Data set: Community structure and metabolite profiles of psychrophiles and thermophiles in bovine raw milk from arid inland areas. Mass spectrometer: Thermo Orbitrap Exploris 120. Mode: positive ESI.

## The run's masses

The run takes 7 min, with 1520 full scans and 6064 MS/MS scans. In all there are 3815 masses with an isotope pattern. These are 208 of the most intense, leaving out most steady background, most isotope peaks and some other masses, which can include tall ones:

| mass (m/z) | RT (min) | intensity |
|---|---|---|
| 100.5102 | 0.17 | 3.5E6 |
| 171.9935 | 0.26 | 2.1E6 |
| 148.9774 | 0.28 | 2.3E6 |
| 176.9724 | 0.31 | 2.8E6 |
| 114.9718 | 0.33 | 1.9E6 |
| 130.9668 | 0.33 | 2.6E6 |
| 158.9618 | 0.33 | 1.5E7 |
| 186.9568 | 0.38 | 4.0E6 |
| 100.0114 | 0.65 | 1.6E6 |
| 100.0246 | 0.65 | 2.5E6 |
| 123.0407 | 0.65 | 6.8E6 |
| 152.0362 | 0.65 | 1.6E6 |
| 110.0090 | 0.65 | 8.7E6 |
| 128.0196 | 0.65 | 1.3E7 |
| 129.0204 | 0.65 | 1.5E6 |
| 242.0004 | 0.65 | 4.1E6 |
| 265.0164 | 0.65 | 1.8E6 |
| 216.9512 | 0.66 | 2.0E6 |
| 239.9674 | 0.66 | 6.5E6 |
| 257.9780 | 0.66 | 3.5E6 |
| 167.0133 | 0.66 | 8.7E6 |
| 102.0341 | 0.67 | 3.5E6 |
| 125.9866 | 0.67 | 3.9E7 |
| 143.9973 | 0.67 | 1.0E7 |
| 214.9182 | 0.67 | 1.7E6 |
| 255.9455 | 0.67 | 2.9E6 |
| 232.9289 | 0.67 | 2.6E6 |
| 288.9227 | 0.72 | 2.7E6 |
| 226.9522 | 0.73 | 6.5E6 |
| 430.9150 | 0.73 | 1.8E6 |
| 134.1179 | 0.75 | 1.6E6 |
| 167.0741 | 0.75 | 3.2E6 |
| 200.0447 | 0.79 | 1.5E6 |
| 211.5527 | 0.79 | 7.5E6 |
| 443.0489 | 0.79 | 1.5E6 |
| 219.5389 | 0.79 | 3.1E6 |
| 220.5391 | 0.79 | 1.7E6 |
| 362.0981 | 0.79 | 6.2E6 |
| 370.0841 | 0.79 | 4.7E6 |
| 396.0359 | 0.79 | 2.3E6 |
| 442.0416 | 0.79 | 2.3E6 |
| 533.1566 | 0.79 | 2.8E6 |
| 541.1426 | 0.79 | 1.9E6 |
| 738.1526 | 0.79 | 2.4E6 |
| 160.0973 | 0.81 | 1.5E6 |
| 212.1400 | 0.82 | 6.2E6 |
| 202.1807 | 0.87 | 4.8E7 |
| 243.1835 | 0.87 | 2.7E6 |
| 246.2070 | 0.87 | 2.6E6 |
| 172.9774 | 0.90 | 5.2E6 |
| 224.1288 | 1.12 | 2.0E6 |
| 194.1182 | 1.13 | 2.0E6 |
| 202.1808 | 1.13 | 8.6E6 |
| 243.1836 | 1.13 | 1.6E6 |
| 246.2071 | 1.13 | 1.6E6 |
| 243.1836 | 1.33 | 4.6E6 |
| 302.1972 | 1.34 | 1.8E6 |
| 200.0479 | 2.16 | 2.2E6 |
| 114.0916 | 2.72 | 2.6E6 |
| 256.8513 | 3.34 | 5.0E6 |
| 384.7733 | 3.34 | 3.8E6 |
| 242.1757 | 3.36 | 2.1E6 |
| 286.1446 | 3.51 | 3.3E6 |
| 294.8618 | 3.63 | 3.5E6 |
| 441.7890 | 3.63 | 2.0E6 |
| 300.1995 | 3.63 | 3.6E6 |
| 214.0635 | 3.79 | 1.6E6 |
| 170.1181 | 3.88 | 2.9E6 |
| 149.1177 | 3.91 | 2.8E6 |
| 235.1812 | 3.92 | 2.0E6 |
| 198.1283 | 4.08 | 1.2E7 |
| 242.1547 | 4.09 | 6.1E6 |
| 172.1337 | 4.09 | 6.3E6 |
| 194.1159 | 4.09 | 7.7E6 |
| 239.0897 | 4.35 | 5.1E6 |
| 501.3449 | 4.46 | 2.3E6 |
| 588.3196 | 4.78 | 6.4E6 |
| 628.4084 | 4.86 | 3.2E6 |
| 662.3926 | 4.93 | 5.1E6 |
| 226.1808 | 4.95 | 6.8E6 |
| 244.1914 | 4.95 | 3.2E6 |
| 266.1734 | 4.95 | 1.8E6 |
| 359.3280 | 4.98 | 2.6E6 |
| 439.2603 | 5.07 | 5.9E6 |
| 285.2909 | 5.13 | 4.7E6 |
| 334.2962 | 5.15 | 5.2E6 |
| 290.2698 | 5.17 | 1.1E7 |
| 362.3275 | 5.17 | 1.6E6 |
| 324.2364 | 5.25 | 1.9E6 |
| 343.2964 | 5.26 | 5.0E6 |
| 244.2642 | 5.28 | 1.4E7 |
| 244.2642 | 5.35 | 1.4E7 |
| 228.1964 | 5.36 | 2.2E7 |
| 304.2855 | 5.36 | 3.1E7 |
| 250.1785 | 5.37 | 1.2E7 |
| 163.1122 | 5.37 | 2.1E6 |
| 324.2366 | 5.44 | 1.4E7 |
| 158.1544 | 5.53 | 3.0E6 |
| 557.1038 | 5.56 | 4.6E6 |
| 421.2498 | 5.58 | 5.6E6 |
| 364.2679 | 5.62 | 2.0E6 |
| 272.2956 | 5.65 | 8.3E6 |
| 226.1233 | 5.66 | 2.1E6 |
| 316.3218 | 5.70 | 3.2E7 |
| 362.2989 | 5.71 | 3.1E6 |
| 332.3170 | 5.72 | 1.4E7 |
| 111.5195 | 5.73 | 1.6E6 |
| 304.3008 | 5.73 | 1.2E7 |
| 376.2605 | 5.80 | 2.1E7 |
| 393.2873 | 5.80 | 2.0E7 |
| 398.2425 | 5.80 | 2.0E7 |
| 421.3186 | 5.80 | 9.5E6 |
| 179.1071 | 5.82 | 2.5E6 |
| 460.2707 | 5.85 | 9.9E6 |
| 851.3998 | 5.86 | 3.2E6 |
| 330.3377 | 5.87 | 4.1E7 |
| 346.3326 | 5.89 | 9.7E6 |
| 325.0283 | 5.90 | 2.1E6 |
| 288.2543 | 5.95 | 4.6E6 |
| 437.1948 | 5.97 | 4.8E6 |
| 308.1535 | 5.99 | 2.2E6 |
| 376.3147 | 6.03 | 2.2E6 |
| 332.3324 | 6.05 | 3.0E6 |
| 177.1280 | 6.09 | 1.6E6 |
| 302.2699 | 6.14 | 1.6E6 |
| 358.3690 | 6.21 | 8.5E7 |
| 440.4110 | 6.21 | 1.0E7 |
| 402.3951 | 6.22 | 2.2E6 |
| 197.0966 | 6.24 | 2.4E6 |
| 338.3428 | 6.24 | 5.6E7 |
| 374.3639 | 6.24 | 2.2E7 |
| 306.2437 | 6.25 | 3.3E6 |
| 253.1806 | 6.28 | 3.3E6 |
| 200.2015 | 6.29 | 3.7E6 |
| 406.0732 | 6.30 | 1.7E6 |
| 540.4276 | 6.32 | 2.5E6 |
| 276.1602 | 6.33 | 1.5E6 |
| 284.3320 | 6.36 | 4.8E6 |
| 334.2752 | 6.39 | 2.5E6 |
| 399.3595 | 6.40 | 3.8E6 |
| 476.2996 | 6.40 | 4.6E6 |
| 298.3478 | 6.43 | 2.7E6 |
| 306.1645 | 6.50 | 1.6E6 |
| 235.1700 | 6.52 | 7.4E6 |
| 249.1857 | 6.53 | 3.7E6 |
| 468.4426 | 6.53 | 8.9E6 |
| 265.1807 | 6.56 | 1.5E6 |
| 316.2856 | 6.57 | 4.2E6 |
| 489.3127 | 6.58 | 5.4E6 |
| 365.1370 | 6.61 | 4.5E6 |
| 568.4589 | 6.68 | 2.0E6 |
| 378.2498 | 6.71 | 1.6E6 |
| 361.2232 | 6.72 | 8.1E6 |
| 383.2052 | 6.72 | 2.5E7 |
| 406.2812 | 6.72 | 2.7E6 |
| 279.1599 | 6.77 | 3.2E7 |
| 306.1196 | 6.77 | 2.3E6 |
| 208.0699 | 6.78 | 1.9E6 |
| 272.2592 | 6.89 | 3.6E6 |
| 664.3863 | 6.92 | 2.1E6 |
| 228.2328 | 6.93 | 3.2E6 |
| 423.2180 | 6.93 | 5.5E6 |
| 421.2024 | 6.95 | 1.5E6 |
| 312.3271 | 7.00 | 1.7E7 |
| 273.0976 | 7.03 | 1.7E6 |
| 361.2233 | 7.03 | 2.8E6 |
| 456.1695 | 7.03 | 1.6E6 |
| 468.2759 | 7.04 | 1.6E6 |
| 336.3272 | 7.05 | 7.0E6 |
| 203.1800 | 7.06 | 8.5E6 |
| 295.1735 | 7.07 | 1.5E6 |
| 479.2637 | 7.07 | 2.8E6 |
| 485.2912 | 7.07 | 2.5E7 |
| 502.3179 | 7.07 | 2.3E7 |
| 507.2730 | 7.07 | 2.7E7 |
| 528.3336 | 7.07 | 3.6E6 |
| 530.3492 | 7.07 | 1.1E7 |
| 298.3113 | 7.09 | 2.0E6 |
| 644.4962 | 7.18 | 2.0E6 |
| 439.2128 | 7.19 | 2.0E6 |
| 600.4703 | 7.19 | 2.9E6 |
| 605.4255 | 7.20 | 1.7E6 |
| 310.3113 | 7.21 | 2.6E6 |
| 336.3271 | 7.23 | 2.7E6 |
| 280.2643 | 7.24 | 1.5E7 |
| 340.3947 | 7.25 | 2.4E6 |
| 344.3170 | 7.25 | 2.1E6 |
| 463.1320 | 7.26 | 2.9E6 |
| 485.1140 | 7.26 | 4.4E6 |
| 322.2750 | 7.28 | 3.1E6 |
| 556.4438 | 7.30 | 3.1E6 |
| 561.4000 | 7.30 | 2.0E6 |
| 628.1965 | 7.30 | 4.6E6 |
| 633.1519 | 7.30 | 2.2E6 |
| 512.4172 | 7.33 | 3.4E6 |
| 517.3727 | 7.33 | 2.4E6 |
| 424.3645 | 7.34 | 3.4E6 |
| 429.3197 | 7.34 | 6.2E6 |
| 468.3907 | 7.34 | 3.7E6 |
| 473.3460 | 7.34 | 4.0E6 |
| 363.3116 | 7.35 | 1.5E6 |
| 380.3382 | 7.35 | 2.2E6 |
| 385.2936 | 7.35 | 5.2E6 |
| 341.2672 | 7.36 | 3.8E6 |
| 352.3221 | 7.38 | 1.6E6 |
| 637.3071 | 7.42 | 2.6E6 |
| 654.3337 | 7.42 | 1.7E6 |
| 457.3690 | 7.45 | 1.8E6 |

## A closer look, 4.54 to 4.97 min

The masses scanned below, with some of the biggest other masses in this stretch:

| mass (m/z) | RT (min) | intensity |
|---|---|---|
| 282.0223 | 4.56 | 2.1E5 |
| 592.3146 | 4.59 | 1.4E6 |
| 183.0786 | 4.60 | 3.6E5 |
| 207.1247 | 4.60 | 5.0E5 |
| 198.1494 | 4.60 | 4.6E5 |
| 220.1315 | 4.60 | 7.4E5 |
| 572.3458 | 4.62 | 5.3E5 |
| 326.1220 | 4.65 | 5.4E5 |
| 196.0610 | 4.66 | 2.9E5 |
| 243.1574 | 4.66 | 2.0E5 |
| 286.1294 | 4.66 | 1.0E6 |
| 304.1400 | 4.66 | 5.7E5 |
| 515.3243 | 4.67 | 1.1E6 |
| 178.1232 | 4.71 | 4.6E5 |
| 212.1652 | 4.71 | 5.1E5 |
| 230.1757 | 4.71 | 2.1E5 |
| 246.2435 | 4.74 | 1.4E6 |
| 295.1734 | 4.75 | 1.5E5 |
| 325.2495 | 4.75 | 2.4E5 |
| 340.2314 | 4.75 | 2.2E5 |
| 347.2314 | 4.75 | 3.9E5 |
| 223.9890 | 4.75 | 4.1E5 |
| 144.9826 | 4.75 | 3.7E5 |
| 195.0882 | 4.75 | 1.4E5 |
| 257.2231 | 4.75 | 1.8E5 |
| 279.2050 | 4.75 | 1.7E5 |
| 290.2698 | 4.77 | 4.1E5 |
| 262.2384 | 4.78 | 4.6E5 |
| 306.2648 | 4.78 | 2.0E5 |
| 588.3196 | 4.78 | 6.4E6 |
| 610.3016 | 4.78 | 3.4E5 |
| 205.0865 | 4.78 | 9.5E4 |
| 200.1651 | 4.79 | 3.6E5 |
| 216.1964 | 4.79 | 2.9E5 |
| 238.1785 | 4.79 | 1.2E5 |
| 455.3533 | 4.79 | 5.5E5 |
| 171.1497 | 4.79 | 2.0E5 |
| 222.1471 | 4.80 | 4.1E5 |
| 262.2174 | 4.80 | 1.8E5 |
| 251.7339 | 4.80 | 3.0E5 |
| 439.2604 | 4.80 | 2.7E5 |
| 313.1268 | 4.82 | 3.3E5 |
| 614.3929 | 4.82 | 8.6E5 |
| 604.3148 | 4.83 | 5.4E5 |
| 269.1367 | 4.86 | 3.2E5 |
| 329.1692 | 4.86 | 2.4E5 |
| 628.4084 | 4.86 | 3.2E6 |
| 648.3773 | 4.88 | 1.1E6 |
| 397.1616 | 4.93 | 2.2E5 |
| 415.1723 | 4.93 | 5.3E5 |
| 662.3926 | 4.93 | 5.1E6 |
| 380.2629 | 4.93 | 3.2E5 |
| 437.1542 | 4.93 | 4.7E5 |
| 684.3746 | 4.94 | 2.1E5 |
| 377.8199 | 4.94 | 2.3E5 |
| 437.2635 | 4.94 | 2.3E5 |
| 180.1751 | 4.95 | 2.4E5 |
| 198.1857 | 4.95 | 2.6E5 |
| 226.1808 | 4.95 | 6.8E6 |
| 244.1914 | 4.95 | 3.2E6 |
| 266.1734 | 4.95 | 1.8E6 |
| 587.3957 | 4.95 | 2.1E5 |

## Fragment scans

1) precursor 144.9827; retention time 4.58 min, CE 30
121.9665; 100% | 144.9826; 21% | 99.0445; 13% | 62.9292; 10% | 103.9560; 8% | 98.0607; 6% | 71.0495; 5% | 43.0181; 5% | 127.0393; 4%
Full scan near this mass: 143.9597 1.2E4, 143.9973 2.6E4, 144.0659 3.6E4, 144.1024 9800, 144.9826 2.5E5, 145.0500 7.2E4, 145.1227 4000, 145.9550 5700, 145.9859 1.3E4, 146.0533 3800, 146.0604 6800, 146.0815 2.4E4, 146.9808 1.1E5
Likely inorganic or metal-containing ion.

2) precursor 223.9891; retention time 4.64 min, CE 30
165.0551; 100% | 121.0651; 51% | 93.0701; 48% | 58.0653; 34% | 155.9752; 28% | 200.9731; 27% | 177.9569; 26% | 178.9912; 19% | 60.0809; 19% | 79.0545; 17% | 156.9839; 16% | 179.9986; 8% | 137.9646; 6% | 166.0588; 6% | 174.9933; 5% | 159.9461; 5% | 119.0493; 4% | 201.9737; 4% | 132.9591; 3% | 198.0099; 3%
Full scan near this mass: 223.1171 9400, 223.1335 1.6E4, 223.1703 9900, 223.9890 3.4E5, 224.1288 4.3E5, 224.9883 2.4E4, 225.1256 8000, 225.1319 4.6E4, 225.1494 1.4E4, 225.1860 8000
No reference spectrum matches. No confident formula. The spectrum may be mixed.

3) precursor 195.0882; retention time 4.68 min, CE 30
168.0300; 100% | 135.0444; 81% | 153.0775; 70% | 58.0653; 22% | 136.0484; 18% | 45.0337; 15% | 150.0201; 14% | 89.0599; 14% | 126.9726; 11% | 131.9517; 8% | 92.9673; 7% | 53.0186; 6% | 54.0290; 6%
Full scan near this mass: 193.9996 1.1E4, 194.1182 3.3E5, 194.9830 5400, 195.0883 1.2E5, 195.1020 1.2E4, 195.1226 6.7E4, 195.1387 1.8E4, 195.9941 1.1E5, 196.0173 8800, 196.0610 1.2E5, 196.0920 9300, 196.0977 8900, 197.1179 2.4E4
Tentative composition C8H11N4O2+.

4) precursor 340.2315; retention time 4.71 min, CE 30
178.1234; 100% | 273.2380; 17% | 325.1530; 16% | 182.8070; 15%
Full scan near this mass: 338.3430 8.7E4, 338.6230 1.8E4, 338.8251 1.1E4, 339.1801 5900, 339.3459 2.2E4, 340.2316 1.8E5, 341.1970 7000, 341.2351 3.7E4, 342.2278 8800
Tentative composition C19H34NO2S+. This scan alone may not settle the call.
Chance of each structure for C19H33NO2S [M+H]+: CCCCCCCSc1cc(OC)c(CCN(C)C)cc1OC, p=14%; none of these, p=86%
Assigned peaks: 178.1234: C11H16NO+

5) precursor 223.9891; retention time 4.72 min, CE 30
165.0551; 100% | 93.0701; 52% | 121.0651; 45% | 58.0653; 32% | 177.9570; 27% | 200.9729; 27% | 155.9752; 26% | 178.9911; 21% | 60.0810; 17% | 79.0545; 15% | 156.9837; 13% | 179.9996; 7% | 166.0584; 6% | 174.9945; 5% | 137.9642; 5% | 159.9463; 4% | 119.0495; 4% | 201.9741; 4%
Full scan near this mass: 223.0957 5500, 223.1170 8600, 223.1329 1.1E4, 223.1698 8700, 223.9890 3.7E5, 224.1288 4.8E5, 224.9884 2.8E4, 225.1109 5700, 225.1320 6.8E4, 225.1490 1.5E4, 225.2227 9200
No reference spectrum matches. No confident formula. The spectrum may be mixed.

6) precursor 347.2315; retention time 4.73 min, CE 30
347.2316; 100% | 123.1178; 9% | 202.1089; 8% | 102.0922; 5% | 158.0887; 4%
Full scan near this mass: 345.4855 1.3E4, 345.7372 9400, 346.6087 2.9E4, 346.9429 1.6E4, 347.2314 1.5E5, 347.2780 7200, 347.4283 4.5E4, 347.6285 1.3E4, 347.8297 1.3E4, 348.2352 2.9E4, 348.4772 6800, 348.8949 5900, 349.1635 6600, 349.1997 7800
Tentative composition C18H32N2NaO3+. Another ion of the same compound would help confirm this.
Assigned peaks: 347.2316: C18H32N2NaO3+ (precursor); 202.1089: C10H15N2NaO+•; 123.1178: C9H15+; 102.0922: C5H12NO+

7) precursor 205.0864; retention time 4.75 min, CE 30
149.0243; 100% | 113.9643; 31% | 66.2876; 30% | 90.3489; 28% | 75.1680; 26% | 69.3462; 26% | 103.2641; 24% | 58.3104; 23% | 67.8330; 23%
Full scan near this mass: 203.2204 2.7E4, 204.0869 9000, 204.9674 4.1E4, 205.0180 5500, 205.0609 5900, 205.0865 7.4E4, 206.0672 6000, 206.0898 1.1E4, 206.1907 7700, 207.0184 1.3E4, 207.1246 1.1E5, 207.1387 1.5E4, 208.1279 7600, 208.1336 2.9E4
Composition C12H13O3+; not identified further. This scan alone may not settle the call. Much of the strong signal is not assigned to this ion.

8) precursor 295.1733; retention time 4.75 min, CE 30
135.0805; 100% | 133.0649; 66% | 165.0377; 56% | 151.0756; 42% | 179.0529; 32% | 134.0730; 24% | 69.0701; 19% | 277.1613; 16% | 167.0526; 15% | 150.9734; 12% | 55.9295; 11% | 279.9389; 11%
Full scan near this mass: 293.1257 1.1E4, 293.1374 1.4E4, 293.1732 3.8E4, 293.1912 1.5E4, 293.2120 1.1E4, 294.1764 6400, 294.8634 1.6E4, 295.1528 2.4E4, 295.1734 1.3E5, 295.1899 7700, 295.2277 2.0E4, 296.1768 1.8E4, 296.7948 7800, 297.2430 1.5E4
Tentative composition C17H27O2S+.
Assigned peaks: 179.0529: C10H11OS+; 167.0526: C9H11OS+; 165.0377: C9H9OS+; 151.0756: C9H11O2+; 135.0805: C9H11O+; 134.0730: C9H10O+•; 133.0649: C9H9O+; 69.0701: C5H9+

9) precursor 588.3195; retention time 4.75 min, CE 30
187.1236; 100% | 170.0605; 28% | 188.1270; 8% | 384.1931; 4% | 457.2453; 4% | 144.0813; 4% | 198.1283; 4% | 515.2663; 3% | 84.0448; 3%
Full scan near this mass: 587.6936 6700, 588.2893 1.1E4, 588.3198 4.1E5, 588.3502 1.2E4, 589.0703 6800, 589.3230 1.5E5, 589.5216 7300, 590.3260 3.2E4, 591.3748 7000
Likely formula C33H41N5O5 ([M+H]+, ion C33H42N5O5+).
Chance of each structure for C33H41N5O5 [M+H]+: COc1ccc2cc1C=CNC(=O)C(CC(C)C)NC(=O)C1C(CCN1C(=O)C(Cc1c[nH]c3ccccc13)N(C)C)O2, p=7%; CCC(C)C1NC(=O)C2C(CCN2C(=O)C(Cc2c[nH]c3ccccc23)N(C)C)Oc2ccc(OC)c(c2)C=CNC1=O, p=5%; none of these, p=88%
Assigned peaks: 457.2453: C24H33N4O5+; 384.1931: C21H26N3O4+; 187.1236: C12H15N2+; 170.0605: C11H8NO+

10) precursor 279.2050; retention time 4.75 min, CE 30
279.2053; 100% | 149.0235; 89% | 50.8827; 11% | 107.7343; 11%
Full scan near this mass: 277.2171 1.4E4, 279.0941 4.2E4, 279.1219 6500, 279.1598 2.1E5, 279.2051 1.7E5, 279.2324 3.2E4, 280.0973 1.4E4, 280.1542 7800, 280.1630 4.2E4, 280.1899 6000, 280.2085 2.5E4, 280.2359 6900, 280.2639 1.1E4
Composition C14H28N2NaO2+; not identified further. Another ion of the same compound would help confirm this. The spectrum may be mixed.

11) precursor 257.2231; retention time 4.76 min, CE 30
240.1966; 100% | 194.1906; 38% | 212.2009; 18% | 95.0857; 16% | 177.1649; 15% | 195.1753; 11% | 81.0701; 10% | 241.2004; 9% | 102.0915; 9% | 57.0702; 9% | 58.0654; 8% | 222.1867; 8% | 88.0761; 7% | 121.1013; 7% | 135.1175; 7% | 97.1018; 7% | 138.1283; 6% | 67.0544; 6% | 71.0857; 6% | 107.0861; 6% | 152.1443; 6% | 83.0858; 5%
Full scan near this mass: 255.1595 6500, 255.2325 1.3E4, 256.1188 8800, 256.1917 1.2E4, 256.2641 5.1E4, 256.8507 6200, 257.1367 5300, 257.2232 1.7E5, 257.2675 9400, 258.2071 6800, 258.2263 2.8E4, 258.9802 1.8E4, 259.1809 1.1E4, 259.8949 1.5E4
Composition C14H29N2O2+; not identified further. This scan alone may not settle the call.
Assigned peaks: 240.1966: C14H26NO2+ loss of NH3; 222.1867: C14H24NO+ loss of H2O + NH3; 212.2009: C13H26NO+ loss of CH3NO; 195.1753: C13H23O+ loss of CH6N2O; 194.1906: C13H24N+ loss of CH5NO2; 177.1649: C13H21+; 152.1443: C10H18N+; 138.1283: C9H16N+; 135.1175: C10H15+; 121.1013: C9H13+; 107.0861: C8H11+; 102.0915: C5H12NO+; 97.1018: C7H13+; 95.0857: C7H11+; 88.0761: C4H10NO+; 83.0858: C6H11+; 81.0701: C6H9+; 71.0857: C5H11+; 67.0544: C5H7+; 58.0654: C3H8N+; 57.0702: C4H9+

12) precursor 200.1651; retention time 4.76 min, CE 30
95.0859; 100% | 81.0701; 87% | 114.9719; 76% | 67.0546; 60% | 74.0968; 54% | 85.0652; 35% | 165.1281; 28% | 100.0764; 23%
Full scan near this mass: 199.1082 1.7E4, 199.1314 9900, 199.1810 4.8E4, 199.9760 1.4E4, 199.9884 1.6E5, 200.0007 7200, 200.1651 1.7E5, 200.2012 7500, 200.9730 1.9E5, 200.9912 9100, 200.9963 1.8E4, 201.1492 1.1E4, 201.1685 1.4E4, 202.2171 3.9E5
Composition C11H22NO2+; not identified further.
Assigned peaks: 165.1281: C11H17O+ loss of H2O + NH3; 95.0859: C7H11+; 85.0652: C5H9O+; 81.0701: C6H9+; 67.0546: C5H7+

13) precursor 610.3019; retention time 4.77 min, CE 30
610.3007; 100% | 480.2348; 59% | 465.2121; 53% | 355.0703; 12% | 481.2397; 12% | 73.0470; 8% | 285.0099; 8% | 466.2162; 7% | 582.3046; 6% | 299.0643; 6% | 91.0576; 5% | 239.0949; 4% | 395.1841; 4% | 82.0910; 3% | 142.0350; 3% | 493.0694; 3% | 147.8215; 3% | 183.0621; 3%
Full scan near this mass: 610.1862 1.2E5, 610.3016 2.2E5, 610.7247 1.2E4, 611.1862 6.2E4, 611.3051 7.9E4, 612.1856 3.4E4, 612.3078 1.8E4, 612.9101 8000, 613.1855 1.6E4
Appears at about the same time as scan 9, and the two masses fit one molecule, C33H41N5O5, as [M+H]+ there and [M+Na]+ here. The ion is then C33H41N5NaO5+.
Assigned peaks: 610.3007: C33H41N5NaO5+ (precursor); 480.2348: C24H33N4NaO5+•; 465.2121: C23H30N4NaO5+; 395.1841: C22H28NaO5+; 355.0703: C19H12N2NaO4+; 299.0643: C13H12N2NaO5+

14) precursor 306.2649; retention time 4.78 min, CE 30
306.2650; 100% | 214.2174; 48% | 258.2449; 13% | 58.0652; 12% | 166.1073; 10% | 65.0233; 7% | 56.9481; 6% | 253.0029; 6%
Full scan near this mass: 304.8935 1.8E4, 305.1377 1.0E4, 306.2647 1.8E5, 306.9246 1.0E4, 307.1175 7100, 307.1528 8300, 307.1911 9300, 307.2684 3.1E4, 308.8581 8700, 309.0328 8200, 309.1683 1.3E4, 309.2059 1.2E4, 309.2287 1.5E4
Composition C16H36NO4+; not identified further.
Chance of each structure: CCCCCCCCCC[N+](CO)(CCO)CC(O)CO as [M]+ (in silico), p=9%; CCCCCCCCCC[N+](CCO)(CCO)CC(O)O as [M]+ (in silico), p=8%; 3-[decyl(2,3-dihydroxypropyl)amino]propane-1,2-diol, CCCCCCCCCCN(CC(O)CO)CC(O)CO as [M+H]+, p=3%; none of these, p=80%
Assigned peaks: 306.2650: C16H36NO4+ (precursor); 214.2174: C13H28NO+ loss of C3H8O3; 166.1073: C6H16NO4+; 65.0233: CH5O3+; 58.0652: C3H8N+

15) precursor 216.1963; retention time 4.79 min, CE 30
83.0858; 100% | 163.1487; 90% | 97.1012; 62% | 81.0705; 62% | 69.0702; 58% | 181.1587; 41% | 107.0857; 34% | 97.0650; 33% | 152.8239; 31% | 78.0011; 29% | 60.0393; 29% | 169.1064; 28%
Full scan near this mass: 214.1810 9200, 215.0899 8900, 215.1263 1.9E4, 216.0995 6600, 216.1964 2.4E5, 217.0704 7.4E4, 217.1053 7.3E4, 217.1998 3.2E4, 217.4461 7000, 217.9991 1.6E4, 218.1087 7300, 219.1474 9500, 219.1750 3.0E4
Composition C12H26NO2+; not identified further.
Assigned peaks: 181.1587: C12H21O+ loss of H2O + NH3; 163.1487: C12H19+ loss of 2 H2O + NH3; 107.0857: C8H11+; 97.1012: C7H13+; 97.0650: C6H9O+; 83.0858: C6H11+; 81.0705: C6H9+; 69.0702: C5H9+

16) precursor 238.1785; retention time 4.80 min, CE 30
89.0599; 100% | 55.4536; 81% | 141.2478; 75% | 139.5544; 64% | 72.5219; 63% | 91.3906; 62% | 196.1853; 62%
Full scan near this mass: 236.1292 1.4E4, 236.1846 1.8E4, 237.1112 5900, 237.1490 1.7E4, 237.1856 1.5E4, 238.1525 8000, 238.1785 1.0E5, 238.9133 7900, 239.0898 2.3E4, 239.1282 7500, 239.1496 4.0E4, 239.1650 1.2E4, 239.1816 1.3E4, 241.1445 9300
Composition C12H25NNaO2+; not identified further. Another ion of the same compound would help confirm this. Much of the strong signal is not assigned to this ion.

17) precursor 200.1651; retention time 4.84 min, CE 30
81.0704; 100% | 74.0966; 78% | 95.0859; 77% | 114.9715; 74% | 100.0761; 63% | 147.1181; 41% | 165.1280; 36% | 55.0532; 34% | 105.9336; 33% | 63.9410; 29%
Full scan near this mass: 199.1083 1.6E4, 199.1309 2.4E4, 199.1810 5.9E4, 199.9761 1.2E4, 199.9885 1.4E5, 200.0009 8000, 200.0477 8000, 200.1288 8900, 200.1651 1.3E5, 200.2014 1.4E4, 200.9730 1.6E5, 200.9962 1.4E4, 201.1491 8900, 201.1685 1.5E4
Likely formula C11H21NO2 ([M+H]+, ion C11H22NO2+). The spectrum may be mixed.
Assigned peaks: 165.1280: C11H17O+ loss of H2O + NH3; 147.1181: C11H15+ loss of 2 H2O + NH3; 100.0761: C5H10NO+; 95.0859: C7H11+; 81.0704: C6H9+; 74.0966: C4H12N+

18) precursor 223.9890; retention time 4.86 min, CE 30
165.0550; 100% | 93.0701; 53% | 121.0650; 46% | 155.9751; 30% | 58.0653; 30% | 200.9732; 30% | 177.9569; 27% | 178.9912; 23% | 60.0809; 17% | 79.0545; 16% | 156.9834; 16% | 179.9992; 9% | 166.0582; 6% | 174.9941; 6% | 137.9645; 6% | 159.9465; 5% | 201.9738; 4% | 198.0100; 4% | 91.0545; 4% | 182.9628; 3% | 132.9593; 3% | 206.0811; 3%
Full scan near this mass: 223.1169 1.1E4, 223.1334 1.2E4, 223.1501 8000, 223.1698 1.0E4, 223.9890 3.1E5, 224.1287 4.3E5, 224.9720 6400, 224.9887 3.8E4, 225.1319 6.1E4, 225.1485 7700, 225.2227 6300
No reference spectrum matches. No confident formula. The spectrum may be mixed.

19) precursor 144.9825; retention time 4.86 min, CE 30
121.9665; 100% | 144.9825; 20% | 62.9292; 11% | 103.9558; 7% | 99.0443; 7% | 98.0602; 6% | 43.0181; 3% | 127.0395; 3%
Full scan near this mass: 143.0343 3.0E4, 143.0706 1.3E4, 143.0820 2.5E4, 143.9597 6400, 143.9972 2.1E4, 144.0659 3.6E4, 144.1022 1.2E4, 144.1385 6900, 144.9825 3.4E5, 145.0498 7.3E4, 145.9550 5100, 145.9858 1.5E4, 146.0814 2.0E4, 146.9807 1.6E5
Likely inorganic or metal-containing ion.

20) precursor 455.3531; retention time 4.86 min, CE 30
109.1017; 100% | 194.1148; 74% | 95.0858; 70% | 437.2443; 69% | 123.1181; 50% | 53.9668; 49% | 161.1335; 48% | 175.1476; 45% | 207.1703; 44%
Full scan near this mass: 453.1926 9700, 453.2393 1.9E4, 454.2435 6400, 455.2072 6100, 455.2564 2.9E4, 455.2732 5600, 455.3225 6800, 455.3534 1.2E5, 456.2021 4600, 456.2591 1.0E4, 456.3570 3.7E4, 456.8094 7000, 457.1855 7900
Tentative composition C30H47O3+.
Chance of each structure for C30H46O3 [M+H]+: Elemonic acid, CC(C)=CCCC(C(=O)O)C1CCC2(C)C3=C(CCC12C)C1(C)CCC(=O)C(C)(C)C1CC3, p=12%; none of these, p=88%
Assigned peaks: 175.1476: C13H19+; 161.1335: C12H17+; 123.1181: C9H15+; 109.1017: C8H13+; 95.0858: C7H11+

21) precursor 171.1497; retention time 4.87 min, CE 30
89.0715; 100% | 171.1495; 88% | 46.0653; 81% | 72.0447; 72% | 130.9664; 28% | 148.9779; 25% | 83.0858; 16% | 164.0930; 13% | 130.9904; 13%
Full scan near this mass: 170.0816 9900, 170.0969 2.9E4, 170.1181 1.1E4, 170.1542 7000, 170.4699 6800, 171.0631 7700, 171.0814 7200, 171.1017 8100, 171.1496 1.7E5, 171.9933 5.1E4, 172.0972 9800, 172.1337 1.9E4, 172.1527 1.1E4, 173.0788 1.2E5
Likely 3-Cyclohexyl-1,1-dimethylurea, CN(C)C(=O)NC1CCCCC1 (C9H18N2O, [M+H]+).
Chance of each structure for C9H18N2O [M+H]+: 3-Cyclohexyl-1,1-dimethylurea, CN(C)C(=O)NC1CCCCC1, p=88%; none of these, p=12%
Assigned peaks: 171.1495: C9H19N2O+ (precursor); 89.0715: C3H9N2O+ loss of C6H10; 83.0858: C6H11+ loss of C3H8N2O; 72.0447: C3H6NO+ loss of C6H13N; 46.0653: C2H8N+

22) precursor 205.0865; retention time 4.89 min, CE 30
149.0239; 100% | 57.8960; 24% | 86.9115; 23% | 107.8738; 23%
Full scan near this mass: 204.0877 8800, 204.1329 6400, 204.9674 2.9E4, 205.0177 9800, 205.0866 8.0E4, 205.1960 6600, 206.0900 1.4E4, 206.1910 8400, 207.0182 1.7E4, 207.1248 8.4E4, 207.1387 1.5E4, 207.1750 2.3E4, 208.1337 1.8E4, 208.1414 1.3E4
Composition C12H13O3+; not identified further.
Chance of each structure for C12H14O4 [M+H-H2O]+: Monobutyl phthalate, CCCCOC(=O)c1ccccc1C(=O)O, p=11%; none of these, p=89%
Assigned peaks: 149.0239: C8H5O3+ loss of C4H8

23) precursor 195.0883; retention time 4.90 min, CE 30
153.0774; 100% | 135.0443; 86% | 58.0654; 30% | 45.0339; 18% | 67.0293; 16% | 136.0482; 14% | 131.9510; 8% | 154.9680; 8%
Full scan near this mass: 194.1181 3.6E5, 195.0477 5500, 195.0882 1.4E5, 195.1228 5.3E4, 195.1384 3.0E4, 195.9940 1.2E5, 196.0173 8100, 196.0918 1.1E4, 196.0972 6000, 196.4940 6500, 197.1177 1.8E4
Composition C8H11N4O2+; not identified further.
Assigned peaks: 153.0774: C6H9N4O+ loss of C2H2O; 67.0293: C3H3N2+; 58.0654: C3H8N+; 45.0339: C2H5O+

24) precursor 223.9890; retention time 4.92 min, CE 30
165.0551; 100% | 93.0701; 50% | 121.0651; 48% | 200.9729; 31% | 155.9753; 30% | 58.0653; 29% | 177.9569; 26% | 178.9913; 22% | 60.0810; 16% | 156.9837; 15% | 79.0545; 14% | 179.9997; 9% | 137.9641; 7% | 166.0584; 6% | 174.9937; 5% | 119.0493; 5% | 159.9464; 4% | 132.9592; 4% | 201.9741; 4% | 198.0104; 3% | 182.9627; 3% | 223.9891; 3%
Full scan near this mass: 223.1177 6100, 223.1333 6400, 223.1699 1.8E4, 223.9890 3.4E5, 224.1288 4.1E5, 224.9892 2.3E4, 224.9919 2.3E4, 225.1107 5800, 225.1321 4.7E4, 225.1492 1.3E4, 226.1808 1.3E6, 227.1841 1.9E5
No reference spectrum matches. No confident formula. The spectrum may be mixed.

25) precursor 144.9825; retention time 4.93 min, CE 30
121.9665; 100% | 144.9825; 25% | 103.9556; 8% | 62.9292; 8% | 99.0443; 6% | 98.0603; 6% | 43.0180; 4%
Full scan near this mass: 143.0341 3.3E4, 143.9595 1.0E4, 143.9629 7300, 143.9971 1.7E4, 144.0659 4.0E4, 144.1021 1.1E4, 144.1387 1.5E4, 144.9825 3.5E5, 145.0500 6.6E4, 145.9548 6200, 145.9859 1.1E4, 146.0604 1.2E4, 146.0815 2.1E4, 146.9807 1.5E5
Likely inorganic or metal-containing ion.

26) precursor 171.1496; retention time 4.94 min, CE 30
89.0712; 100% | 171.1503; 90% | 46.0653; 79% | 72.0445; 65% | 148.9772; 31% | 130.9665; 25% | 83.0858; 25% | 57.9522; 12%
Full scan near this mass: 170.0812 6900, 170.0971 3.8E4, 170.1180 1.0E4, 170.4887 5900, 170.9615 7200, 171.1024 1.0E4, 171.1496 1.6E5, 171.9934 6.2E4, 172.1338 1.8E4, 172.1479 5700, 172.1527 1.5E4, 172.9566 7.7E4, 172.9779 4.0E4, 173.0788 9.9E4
Likely 3-Cyclohexyl-1,1-dimethylurea, CN(C)C(=O)NC1CCCCC1 (C9H18N2O, [M+H]+).
Chance of each structure for C9H18N2O [M+H]+: 3-Cyclohexyl-1,1-dimethylurea, CN(C)C(=O)NC1CCCCC1, p=89%; none of these, p=11%
Assigned peaks: 171.1503: C9H19N2O+ (precursor); 89.0712: C3H9N2O+ loss of C6H10; 83.0858: C6H11+ loss of C3H8N2O; 72.0445: C3H6NO+ loss of C6H13N; 46.0653: C2H8N+

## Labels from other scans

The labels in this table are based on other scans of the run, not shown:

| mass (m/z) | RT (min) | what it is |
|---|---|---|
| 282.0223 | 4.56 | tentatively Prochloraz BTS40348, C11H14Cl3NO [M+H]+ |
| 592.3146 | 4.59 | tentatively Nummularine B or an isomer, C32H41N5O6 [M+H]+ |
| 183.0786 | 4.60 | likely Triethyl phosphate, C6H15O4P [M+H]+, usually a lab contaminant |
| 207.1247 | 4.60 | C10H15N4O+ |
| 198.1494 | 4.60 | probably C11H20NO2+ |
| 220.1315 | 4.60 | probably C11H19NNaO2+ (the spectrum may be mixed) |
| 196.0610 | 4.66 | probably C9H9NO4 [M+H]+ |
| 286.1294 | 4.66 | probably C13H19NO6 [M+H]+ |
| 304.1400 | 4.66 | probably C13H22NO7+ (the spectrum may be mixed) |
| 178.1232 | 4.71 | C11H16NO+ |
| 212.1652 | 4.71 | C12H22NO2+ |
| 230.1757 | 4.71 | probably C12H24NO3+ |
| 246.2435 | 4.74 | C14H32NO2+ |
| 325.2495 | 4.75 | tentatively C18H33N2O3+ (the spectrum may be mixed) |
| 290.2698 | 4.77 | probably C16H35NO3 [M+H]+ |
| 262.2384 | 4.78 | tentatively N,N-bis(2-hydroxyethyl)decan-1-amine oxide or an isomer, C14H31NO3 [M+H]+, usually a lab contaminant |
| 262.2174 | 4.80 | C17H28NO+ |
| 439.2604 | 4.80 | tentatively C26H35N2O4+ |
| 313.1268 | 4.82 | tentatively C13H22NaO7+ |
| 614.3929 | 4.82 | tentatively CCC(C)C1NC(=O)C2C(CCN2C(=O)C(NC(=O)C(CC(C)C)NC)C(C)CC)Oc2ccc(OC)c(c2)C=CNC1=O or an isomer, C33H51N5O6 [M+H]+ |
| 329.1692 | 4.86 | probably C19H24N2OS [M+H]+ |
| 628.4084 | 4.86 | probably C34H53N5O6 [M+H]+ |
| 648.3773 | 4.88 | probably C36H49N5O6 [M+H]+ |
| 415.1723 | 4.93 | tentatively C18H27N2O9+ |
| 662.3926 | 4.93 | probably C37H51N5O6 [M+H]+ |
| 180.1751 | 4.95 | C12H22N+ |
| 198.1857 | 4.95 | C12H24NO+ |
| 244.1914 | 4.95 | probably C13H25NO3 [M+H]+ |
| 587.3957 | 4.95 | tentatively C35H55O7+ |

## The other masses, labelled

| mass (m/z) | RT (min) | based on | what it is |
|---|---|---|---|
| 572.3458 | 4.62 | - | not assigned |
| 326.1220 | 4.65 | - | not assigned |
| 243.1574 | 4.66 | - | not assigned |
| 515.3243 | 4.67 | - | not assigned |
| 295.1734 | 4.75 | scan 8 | tentatively C17H27O2S+ |
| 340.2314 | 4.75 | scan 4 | tentatively C19H34NO2S+ |
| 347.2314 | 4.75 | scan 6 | tentatively C18H32N2NaO3+ |
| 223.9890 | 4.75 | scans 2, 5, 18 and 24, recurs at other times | not assigned (perhaps background, or a peak's tail) |
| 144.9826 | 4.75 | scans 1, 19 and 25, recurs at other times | probably an inorganic or metal-containing ion (perhaps background, or a peak's tail) |
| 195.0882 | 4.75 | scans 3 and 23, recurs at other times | tentatively C8H11N4O2+ (perhaps background, or a peak's tail) |
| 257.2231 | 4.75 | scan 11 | probably C14H29N2O2+ |
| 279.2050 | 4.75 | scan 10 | probably C14H28N2NaO2+ (the spectrum may be mixed) |
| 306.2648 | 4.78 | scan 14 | C16H36NO4+ |
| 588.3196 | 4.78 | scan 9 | probably C33H41N5O5 [M+H]+ |
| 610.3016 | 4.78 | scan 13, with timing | probably [M+Na]+ of the molecule that gives 588.3196 (C33H41N5O5) |
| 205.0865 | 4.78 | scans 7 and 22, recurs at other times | probably C12H13O3+ (the spectrum may be mixed) (perhaps background, or a peak's tail) |
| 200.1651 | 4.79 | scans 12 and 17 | probably C11H21NO2 [M+H]+ (the spectrum may be mixed) |
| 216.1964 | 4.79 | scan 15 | C12H26NO2+ |
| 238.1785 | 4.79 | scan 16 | probably C12H25NNaO2+ (the spectrum may be mixed) |
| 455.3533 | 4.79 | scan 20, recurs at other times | tentatively C30H47O3+ (perhaps background, or a peak's tail) |
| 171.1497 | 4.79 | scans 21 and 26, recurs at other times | likely 3-Cyclohexyl-1,1-dimethylurea, C9H18N2O [M+H]+ (perhaps background, or a peak's tail) |
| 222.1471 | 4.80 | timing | probably [M+Na]+ of the molecule that gives 200.1651 (C11H21NO2) |
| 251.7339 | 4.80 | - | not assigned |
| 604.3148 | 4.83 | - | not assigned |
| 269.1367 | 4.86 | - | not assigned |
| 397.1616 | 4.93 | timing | probably [M+H-H2O]+ of the molecule that gives 415.1723 (tentatively C18H26N2O9) |
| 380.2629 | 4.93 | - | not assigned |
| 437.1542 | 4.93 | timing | probably [M+Na]+ of the molecule that gives 415.1723 (tentatively C18H26N2O9) |
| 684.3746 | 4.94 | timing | probably [M+Na]+ of the molecule that gives 662.3926 (C37H51N5O6) |
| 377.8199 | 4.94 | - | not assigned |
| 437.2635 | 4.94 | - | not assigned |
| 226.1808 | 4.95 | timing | probably [M+H-H2O]+ of the molecule that gives 244.1914 (C13H25NO3) |
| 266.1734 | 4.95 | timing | probably [M+Na]+ of the molecule that gives 244.1914 (C13H25NO3) |

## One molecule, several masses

- At 4.78 min, 2 masses probably come from one molecule, C33H41N5O5: 588.3196 [M+H]+ and 610.3016 [M+Na]+.
- At 4.79 min, 2 masses probably come from one molecule, C11H21NO2: 200.1651 [M+H]+ and 222.1471 [M+Na]+.
- At 4.93 min, 2 masses probably come from one molecule, C37H51N5O6: 662.3926 [M+H]+ and 684.3746 [M+Na]+.
- At 4.93 min, 3 masses probably come from one molecule, C18H26N2O9: 415.1723 [M+H]+, 437.1542 [M+Na]+ and 397.1616 [M+H-H2O]+.
- At 4.95 min, 3 masses probably come from one molecule, C13H25NO3: 244.1914 [M+H]+, 266.1734 [M+Na]+ and 226.1808 [M+H-H2O]+.